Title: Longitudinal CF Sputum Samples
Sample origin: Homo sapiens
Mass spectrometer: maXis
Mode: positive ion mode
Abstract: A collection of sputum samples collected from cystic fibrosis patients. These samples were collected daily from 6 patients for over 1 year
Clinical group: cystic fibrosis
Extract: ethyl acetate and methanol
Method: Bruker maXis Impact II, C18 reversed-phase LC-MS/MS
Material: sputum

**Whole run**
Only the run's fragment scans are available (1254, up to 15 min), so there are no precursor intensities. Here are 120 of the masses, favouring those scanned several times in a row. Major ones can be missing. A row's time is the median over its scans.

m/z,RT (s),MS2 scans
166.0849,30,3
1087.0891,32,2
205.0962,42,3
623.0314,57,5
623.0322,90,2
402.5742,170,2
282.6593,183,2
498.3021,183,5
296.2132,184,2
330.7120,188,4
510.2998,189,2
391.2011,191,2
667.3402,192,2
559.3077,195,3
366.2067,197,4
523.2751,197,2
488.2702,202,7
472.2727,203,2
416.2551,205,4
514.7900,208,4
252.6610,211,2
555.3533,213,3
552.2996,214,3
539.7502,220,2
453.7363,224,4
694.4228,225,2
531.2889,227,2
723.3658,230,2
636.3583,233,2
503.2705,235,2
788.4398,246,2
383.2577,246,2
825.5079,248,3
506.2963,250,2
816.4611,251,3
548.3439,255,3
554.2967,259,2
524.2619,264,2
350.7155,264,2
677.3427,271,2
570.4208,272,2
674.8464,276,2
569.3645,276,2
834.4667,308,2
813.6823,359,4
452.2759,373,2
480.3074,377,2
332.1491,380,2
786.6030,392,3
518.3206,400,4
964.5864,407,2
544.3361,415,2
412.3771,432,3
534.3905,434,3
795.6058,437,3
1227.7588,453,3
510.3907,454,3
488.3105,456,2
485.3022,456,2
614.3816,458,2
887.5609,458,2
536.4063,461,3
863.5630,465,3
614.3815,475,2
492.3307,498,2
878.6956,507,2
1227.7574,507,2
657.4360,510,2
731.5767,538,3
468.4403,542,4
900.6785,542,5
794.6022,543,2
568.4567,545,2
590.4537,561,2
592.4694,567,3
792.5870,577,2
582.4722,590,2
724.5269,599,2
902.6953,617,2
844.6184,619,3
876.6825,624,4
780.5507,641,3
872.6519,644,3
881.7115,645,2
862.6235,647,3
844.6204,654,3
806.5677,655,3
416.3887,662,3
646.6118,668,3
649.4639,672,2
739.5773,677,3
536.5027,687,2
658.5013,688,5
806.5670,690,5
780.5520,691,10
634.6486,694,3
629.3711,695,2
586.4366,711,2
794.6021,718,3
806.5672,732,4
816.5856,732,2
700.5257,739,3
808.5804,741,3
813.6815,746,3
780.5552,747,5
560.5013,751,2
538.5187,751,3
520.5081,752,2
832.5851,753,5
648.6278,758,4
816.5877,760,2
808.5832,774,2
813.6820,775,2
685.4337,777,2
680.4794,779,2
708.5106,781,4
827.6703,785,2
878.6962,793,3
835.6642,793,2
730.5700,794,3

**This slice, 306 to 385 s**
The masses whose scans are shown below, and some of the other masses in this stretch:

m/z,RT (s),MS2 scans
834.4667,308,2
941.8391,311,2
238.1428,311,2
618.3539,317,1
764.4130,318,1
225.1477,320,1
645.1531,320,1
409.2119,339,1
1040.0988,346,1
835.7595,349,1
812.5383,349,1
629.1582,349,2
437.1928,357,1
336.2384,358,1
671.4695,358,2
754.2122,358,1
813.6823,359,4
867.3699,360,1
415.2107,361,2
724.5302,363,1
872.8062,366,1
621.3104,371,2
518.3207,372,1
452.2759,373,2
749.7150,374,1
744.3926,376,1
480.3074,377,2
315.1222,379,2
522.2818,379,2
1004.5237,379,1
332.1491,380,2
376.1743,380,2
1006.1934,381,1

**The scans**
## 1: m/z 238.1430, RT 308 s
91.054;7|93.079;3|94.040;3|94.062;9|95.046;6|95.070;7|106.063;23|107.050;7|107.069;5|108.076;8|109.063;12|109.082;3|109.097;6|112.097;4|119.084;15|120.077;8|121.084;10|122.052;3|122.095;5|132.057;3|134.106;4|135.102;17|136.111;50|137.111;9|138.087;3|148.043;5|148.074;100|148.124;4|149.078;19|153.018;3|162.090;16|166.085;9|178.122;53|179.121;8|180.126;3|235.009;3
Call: Neutral losses: C2H4O2 to 178.122. By mass alone: 136.111 C9H14N+, 91.054 C7H7+. No formula scored well. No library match.

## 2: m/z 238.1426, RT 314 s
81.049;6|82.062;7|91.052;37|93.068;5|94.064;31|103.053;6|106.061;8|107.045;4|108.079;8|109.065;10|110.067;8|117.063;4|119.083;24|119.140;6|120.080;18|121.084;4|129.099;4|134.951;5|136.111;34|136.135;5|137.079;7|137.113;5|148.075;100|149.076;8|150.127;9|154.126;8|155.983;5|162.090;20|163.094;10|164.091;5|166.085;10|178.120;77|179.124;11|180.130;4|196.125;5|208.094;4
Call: Neutral losses: C2H4O2 to 178.120. By mass alone: 150.127 C10H16N+, 136.111 C9H14N+, 120.080 C8H10N+, 103.053 C8H7+. No formula scored well. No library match.

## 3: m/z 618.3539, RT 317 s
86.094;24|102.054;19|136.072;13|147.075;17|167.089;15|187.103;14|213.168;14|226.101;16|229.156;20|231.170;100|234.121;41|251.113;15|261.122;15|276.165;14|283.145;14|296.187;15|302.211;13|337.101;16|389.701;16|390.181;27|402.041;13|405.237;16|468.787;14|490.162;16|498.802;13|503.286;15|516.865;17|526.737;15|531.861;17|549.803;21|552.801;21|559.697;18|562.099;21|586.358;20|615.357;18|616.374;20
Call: By mass alone: 147.075 C5H11N2O3+, 102.054 C4H8NO2+. No formula scored well. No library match.

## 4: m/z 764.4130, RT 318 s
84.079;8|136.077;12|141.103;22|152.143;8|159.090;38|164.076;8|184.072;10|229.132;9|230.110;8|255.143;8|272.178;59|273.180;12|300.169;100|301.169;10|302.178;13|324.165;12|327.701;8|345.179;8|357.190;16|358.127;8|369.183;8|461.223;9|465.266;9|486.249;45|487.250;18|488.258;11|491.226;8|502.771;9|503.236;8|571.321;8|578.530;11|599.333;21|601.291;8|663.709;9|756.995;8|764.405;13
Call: Likely formula C43H53N7O6 ([M+H]+, ion C43H54N7O6+). This scan alone may not settle the call. Confidence 0.87.
Assigned peaks: 152.143 C10H18N+ | 159.090 C10H11N2+ | 229.132 C14H17N2O+ | 255.143 C11H19N4O3+ | 300.169 C17H22N3O2+ | 301.169 C21H21N2+ | 357.190 C19H25N4O3+ | 369.183 C26H25O2+ | 465.266 C23H37N4O6+ | 488.258 C23H34N7O5+ | 491.226 C27H31N4O5+ | 503.236 C27H31N6O4+ | 571.321 C29H43N6O6+ | 764.405 C43H54N7O6+ precursor

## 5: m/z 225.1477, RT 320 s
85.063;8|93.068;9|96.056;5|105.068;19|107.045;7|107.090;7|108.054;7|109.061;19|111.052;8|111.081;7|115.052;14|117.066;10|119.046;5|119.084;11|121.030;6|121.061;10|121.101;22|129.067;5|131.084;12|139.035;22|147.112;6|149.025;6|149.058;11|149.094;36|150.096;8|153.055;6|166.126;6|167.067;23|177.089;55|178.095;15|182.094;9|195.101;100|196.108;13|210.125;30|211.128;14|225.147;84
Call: Tentative composition C13H21O3+. Confidence 0.86.
Assigned peaks: 85.063 C5H9O+ | 119.084 C9H11+ | 121.101 C9H13+ | 131.084 C10H11+ | 177.089 C11H13O2+ | 195.101 C11H15O3+ | 196.108 C11H16O3+• | 225.147 C13H21O3+ precursor

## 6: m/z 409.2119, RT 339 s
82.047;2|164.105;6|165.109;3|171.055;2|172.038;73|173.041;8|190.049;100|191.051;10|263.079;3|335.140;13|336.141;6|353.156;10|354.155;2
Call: Tentative composition C24H29N2O4+. This scan alone may not settle the call. Confidence 0.75.
Assigned peaks: 164.105 C10H14NO+ | 172.038 C10H6NO2+ | 190.049 C10H8NO3+

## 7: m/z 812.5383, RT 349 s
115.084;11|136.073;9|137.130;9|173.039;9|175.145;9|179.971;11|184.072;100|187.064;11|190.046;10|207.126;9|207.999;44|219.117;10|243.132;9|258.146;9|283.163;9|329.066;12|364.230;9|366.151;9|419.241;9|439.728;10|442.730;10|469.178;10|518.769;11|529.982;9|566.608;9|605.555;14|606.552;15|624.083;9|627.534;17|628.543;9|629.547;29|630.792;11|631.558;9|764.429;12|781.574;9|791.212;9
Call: Likely formula C44H78NO10P ([M+H]+, ion C44H79NO10P+). This scan alone may not settle the call. Confidence 0.78.
Assigned peaks: 190.046 C3H13NO6P+ | 207.999 C5H7NO6P+ | 258.146 C9H25NO5P+ | 364.230 C17H34NO7+ | 419.241 C24H35O6+ | 629.547 C41H73O4+

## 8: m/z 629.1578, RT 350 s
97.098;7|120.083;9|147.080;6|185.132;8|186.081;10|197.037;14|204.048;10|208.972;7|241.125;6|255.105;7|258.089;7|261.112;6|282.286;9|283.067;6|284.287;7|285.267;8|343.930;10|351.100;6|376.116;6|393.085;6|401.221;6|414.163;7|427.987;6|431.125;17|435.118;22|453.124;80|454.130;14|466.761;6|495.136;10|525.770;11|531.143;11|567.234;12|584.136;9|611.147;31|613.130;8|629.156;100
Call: Neutral losses: C6H8O6 to 453.124. No formula scored well. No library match.

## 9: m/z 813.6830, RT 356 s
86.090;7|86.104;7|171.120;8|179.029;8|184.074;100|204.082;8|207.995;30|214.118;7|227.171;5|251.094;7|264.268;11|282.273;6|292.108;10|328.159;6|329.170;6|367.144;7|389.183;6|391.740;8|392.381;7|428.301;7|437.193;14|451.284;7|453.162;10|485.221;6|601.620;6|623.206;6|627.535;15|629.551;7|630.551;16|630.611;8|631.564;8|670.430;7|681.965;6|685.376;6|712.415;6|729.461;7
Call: Likely the lipid SM 42:2;O2 (C47H93N2O6P, [M+H]+). Confidence 0.75.
Assigned peaks: 214.118 C7H21NO4P+ | 264.268 C18H34N+ | 292.108 C15H19NO3P+ | 630.611 C42H80NO2+

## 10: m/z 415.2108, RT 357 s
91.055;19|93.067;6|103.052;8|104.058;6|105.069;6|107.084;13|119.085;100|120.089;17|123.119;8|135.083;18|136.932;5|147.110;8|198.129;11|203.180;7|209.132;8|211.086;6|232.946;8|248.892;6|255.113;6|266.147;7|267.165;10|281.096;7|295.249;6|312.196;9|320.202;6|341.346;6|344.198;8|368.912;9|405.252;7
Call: Likely formula C24H30O6 ([M+H]+, ion C24H31O6+). Confidence 0.77.
Assigned peaks: 105.069 C8H9+ | 107.084 C8H11+ | 119.085 C9H11+ | 209.132 C16H17+

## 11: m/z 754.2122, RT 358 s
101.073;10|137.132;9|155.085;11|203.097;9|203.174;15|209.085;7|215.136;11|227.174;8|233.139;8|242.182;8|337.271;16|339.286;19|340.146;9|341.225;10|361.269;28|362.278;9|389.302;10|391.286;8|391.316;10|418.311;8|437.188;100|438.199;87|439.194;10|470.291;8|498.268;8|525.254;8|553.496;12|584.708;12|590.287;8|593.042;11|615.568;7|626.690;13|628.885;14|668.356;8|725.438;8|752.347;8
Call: By mass alone: 155.085 C12H11+, 137.132 C10H17+. No formula scored well. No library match.

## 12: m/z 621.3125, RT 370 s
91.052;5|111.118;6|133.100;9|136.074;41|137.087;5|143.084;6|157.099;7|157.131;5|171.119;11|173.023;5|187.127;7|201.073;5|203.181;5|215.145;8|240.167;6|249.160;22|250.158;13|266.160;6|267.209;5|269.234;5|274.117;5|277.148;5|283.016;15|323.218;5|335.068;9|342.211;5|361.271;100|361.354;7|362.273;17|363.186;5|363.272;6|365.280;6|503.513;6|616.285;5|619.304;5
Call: By mass alone: 143.084 C11H11+, 133.100 C10H13+. No formula scored well. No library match.

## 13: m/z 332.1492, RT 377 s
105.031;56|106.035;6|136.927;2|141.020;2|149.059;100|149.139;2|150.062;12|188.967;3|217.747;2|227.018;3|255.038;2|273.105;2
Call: [M+NH4]+ of C18H18O5, probably Diethylene glycol dibenzoate, O=C(OCCOCCOC(=O)c1ccccc1)c1ccccc1. This scan alone may not settle the call. Confidence 0.81.
Assigned peaks: 149.059 C9H9O2+ (piece *CCOC(=O)c1ccccc1)
Structure candidates for C18H18O5 [M+NH4]+, most likely first: Diethylene glycol dibenzoate, O=C(OCCOCCOC(=O)c1ccccc1)c1ccccc1: 0.81 | other: 0.19

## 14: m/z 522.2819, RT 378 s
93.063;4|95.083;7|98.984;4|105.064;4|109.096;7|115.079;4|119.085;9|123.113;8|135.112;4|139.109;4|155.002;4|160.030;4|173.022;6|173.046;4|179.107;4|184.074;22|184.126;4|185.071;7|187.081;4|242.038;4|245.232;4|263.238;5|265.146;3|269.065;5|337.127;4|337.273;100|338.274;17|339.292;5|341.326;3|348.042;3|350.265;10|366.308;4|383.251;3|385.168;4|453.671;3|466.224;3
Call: Likely the lipid LPS 18:2 (C24H44NO9P, [M+H]+). Confidence 0.89.
Assigned peaks: 98.984 H4O4P+ | 119.085 C9H11+ | 337.273 C21H37O3+ | 350.265 C21H36NO3+

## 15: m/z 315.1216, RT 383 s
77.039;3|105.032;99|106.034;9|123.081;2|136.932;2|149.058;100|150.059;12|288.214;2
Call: Comes out with scan 13, and the two masses fit one molecule, C18H18O5, as [M+NH4]+ there and [M+H]+ here. [M+H]+ of C18H18O5; best candidate, uncertain: Diethylene glycol dibenzoate, O=C(OCCOCCOC(=O)c1ccccc1)c1ccccc1. This scan alone may not settle the call. Confidence 0.68.
Assigned peaks: 105.032 C7H5O+ | 149.058 C9H9O2+
Structure candidates for C18H18O5 [M+H]+, most likely first: Diethylene glycol dibenzoate, O=C(OCCOCCOC(=O)c1ccccc1)c1ccccc1: 0.68 | other: 0.32

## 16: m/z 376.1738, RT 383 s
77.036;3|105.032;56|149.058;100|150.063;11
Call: Tentative composition C20H26NO6+. Another ion of the same compound would help confirm this. Some main peaks are unassigned, so the spectrum may be mixed.

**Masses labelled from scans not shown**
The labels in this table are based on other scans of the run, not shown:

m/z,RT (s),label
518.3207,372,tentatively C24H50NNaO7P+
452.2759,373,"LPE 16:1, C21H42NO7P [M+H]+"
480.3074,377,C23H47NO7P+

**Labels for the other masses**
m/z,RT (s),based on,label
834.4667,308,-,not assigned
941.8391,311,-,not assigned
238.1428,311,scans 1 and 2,not assigned
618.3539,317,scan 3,not assigned
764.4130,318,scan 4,probably C43H53N7O6 [M+H]+
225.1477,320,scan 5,tentatively C13H21O3+
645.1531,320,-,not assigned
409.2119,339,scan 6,tentatively C24H29N2O4+
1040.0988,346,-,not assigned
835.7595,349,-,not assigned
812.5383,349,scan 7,probably C44H78NO10P [M+H]+
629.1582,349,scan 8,not assigned
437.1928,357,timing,probably [M+Na]+ of the molecule that gives 415.2107 (C24H30O6)
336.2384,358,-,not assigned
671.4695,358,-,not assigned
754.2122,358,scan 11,not assigned
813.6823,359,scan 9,"likely SM 42:2;O2, C47H93N2O6P [M+H]+"
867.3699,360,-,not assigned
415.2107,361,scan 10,probably C24H30O6 [M+H]+
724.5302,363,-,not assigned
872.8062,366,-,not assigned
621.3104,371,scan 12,not assigned
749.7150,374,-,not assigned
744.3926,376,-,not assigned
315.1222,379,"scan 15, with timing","probably [M+H]+ of the molecule that gives 332.1491 (likely Diethylene glycol dibenzoate), usually a lab contaminant"
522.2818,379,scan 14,"likely LPS 18:2, C24H44NO9P [M+H]+"
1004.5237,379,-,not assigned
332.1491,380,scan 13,"likely Diethylene glycol dibenzoate, C18H18O5 [M+NH4]+, usually a lab contaminant"
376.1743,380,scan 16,tentatively C20H26NO6+ (the spectrum may be mixed)
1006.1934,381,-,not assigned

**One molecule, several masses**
- At 361 s, 2 masses probably come from one molecule, C24H30O6: 415.2107 [M+H]+ and 437.1928 [M+Na]+.
- At 380 s, 2 masses probably come from one molecule, likely Diethylene glycol dibenzoate (C18H18O5), usually a lab contaminant: 332.1491 [M+NH4]+ and 315.1222 [M+H]+.